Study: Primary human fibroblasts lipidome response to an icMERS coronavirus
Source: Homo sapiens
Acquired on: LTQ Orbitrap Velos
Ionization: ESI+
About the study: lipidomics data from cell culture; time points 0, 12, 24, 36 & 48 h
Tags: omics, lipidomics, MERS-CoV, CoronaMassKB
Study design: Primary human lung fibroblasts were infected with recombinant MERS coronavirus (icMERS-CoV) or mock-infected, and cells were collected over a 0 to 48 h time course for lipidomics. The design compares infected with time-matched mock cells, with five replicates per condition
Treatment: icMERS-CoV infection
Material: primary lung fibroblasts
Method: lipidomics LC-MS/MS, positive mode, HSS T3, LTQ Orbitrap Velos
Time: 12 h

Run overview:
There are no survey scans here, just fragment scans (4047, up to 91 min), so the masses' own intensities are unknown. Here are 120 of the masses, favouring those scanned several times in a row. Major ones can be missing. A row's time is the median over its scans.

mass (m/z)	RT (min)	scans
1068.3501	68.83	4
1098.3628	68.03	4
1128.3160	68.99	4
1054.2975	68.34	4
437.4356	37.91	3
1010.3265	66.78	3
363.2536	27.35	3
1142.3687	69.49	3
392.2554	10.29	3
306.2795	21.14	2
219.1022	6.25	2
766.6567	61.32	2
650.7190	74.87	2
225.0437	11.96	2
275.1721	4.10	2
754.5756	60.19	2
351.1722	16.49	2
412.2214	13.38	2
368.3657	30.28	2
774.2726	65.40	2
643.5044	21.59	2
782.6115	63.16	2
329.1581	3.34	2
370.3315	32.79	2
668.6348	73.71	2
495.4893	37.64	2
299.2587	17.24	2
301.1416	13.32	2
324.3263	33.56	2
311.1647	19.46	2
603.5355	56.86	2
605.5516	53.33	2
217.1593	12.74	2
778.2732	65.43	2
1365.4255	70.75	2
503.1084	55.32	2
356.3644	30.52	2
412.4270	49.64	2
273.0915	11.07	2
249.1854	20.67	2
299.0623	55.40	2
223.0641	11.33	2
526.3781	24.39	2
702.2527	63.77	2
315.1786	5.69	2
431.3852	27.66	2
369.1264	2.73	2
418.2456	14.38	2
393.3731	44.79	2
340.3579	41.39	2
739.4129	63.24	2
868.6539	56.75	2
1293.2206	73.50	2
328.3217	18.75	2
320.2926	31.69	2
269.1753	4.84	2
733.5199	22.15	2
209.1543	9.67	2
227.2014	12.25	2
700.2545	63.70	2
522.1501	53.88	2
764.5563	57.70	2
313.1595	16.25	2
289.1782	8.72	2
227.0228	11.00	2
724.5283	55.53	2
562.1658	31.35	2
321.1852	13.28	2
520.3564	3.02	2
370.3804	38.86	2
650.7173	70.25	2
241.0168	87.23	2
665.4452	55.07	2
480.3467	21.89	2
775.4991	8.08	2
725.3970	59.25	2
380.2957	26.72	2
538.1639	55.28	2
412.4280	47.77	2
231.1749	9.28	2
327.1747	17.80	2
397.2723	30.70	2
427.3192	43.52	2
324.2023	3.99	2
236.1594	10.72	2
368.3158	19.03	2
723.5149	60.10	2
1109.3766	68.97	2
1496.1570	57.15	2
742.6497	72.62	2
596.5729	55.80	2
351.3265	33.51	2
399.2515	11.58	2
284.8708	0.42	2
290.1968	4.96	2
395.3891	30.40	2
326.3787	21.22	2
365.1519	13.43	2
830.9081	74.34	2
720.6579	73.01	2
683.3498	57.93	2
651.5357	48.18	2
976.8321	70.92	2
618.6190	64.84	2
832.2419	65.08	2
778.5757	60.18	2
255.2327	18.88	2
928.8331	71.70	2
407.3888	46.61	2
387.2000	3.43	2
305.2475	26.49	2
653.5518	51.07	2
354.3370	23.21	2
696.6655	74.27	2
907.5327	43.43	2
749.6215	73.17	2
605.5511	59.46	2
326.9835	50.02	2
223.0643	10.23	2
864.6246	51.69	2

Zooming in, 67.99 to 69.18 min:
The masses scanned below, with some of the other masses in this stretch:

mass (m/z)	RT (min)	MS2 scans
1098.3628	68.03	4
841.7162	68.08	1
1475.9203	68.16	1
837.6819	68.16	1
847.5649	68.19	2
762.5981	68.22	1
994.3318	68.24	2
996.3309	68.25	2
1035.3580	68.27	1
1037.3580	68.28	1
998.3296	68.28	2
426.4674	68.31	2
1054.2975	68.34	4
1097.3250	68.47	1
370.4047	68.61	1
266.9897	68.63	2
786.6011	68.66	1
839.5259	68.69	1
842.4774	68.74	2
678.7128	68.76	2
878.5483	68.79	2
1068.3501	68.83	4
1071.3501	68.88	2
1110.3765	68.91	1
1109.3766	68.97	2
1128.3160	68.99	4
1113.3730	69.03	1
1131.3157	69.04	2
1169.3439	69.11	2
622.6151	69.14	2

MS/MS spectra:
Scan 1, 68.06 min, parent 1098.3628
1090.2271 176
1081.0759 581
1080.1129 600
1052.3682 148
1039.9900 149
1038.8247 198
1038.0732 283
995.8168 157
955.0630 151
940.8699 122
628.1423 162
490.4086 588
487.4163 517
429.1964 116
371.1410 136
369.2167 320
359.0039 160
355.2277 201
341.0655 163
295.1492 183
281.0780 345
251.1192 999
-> Reads as siloxane background ion. A better scan would help confirm this. Confidence 0.93.

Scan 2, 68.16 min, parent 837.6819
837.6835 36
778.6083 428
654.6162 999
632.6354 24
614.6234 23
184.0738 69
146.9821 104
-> Probably SM 42:1;O2, C47H95N2O6P, as [M+Na]+. Confidence 0.83.
Peak assignments: 146.9821 = C2H5NaO4P+ | 778.6083 = C44H86NNaO6P+ | 837.6835 = C47H95N2NaO6P+ (precursor)

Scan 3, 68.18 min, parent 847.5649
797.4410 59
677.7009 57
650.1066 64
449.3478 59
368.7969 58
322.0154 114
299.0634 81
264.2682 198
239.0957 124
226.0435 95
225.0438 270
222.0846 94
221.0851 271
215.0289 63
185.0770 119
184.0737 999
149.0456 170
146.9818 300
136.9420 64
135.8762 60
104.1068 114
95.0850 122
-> Low-mass fragments fit 104.1068 C5H14NO+, 95.0850 C7H11+. No confident formula. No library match.

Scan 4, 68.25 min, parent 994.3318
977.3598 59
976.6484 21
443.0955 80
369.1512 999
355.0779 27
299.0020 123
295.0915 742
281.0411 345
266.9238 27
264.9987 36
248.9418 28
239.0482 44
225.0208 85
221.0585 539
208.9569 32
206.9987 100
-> Reads as siloxane background ion. A better scan would help confirm this. Confidence 0.93.

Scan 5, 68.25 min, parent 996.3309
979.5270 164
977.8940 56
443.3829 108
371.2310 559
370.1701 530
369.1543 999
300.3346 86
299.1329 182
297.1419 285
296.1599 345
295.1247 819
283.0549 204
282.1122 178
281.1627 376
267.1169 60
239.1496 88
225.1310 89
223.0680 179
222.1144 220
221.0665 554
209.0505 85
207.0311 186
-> Reads as siloxane background ion. A better scan would help confirm this. Confidence 0.93.

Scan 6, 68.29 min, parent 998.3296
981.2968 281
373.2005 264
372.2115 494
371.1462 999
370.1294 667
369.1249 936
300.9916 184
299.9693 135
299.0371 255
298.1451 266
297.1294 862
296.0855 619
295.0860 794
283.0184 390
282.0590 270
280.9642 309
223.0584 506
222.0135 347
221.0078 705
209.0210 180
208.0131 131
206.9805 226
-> Reads as siloxane background ion. A better scan would help confirm this. Confidence 0.93.

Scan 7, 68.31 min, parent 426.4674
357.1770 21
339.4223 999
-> Best ion formula, uncertain: C28H60NO+. Much of the strong signal is not assigned to this ion.

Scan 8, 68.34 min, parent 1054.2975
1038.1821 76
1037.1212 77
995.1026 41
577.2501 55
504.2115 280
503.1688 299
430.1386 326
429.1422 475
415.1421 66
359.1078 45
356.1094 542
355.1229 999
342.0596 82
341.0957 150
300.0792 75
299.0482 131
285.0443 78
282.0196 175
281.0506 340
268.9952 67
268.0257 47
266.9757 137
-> Reads as siloxane background ion. A better scan would help confirm this. Confidence 0.93.

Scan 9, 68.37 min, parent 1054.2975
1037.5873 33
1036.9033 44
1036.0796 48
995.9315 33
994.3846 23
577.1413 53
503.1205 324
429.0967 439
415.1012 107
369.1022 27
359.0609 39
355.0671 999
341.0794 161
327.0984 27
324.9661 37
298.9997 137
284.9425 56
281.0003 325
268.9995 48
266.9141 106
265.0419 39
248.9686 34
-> Reads as siloxane background ion. A better scan would help confirm this. Confidence 0.93.

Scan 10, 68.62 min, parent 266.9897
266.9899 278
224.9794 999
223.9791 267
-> Reads as inorganic or metal-containing ion. Confidence 0.80.

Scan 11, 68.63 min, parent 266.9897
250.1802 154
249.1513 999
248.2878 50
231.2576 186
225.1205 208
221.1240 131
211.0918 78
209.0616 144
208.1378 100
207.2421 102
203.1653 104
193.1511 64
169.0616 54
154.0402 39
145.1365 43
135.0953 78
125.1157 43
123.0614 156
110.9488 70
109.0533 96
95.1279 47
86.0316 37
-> Reads as inorganic or metal-containing ion. A better scan would help confirm this. Confidence 0.78.

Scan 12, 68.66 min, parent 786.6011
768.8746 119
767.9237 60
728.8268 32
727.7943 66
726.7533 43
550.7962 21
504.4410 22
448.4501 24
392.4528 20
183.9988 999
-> Best ion formula, uncertain: C44H85NO8P+. A better scan would help confirm this.

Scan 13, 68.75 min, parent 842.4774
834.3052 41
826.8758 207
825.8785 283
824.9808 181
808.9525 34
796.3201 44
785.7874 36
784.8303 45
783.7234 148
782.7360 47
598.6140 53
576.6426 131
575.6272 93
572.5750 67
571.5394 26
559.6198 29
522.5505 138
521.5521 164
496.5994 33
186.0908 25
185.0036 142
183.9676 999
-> Best ion formula, uncertain: C41H64N9O10+. A better scan would help confirm this. Much of the strong signal is not assigned to this ion.

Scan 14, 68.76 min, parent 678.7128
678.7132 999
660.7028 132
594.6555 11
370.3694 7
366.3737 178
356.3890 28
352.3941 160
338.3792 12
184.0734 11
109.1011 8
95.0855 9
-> Best ion formula, uncertain: C45H92NO2+. A better scan would help confirm this. Confidence 0.72.
Peak assignments: 95.0855 = C7H11+ | 109.1011 = C8H13+ | 338.3792 = C23H48N+ | 352.3941 = C24H50N+ | 356.3890 = C23H50NO+ | 366.3737 = C24H48NO+ | 594.6555 = C40H84NO+ | 660.7028 = C45H90NO+ | 678.7132 = C45H92NO2+ (precursor)

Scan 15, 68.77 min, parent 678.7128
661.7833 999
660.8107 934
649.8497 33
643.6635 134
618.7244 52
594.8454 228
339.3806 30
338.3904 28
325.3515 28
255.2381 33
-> Best ion formula, uncertain: C45H92NO2+. A better scan would help confirm this.

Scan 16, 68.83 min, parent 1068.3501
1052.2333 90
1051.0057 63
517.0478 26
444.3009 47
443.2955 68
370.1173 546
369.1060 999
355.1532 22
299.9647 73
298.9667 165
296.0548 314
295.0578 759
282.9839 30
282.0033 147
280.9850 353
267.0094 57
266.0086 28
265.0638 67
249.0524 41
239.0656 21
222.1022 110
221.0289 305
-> Reads as siloxane background ion. A better scan would help confirm this. Confidence 0.93.

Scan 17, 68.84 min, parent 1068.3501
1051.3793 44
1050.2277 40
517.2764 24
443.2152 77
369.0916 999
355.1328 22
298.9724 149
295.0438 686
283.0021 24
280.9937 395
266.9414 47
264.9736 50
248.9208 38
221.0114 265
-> Reads as siloxane background ion. A better scan would help confirm this. Confidence 0.93.

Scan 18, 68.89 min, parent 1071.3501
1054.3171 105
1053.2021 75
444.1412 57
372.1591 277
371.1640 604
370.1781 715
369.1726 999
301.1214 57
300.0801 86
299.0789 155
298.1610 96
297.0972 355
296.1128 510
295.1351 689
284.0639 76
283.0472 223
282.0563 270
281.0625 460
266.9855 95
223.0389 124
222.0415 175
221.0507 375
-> Reads as siloxane background ion. A better scan would help confirm this. Confidence 0.93.

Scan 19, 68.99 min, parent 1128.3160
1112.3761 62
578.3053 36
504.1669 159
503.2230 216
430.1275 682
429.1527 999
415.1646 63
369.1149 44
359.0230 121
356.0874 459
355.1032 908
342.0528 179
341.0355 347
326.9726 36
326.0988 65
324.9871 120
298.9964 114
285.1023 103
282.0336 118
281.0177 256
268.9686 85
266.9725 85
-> Reads as siloxane background ion. A better scan would help confirm this. Confidence 0.93.

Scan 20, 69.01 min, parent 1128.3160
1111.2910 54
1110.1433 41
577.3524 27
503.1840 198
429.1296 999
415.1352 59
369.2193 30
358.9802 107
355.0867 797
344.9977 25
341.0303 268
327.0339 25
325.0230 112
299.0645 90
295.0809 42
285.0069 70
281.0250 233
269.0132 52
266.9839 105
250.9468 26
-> Reads as siloxane background ion. A better scan would help confirm this. Confidence 0.93.

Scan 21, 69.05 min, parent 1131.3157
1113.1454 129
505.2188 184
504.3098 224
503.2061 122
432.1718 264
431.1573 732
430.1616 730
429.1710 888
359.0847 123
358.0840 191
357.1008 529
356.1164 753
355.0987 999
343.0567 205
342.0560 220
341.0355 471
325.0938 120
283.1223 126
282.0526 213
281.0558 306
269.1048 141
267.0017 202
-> Reads as siloxane background ion. A better scan would help confirm this. Confidence 0.93.

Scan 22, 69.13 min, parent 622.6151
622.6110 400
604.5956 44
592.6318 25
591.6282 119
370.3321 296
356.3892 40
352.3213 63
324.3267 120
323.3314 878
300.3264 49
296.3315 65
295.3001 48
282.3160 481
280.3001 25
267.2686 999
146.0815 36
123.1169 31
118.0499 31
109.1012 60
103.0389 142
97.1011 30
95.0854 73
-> Best ion formula, uncertain: C40H80NO3+. A better scan would help confirm this. Confidence 0.73.
Peak assignments: 95.0854 = C7H11+ | 103.0389 = C4H7O3+ | 109.1012 = C8H13+ | 267.2686 = C18H35O+ | 282.3160 = C19H40N+ | 295.3001 = C20H39O+ | 296.3315 = C20H42N+ | 300.3264 = C19H42NO+ | 323.3314 = C22H43O+ | 324.3267 = C21H42NO+ | 352.3213 = C22H42NO2+ | 370.3321 = C22H44NO3+ | 622.6110 = C40H80NO3+ (precursor)

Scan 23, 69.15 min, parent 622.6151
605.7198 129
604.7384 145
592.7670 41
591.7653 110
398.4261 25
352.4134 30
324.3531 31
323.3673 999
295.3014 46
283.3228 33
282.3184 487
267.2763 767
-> Best ion formula, uncertain: C40H80NO3+. A better scan would help confirm this.

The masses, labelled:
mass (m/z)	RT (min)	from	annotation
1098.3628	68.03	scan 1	probably a siloxane background ion
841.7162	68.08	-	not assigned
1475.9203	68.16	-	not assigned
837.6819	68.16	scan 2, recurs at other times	likely SM 42:1;O2, C47H95N2O6P [M+Na]+ (perhaps background, or a peak's tail)
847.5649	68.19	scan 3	not assigned
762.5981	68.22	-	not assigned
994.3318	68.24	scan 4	probably a siloxane background ion
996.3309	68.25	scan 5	probably a siloxane background ion
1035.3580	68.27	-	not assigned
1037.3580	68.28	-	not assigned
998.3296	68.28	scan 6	probably a siloxane background ion
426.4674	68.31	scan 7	tentatively C28H60NO+ (the spectrum may be mixed)
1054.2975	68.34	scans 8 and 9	probably a siloxane background ion
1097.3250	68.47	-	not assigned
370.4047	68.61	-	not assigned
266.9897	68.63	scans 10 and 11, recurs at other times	probably an inorganic or metal-containing ion (perhaps background, or a peak's tail)
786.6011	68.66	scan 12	tentatively C44H85NO8P+
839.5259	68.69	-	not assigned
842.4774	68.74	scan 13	tentatively C41H64N9O10+ (the spectrum may be mixed)
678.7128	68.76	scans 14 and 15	tentatively C45H92NO2+
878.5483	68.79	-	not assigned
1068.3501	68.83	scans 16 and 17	probably a siloxane background ion
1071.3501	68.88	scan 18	probably a siloxane background ion
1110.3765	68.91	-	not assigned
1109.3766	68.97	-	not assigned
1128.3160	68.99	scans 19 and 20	probably a siloxane background ion
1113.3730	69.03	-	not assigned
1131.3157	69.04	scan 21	probably a siloxane background ion
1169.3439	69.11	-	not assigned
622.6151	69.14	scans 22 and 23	tentatively C40H80NO3+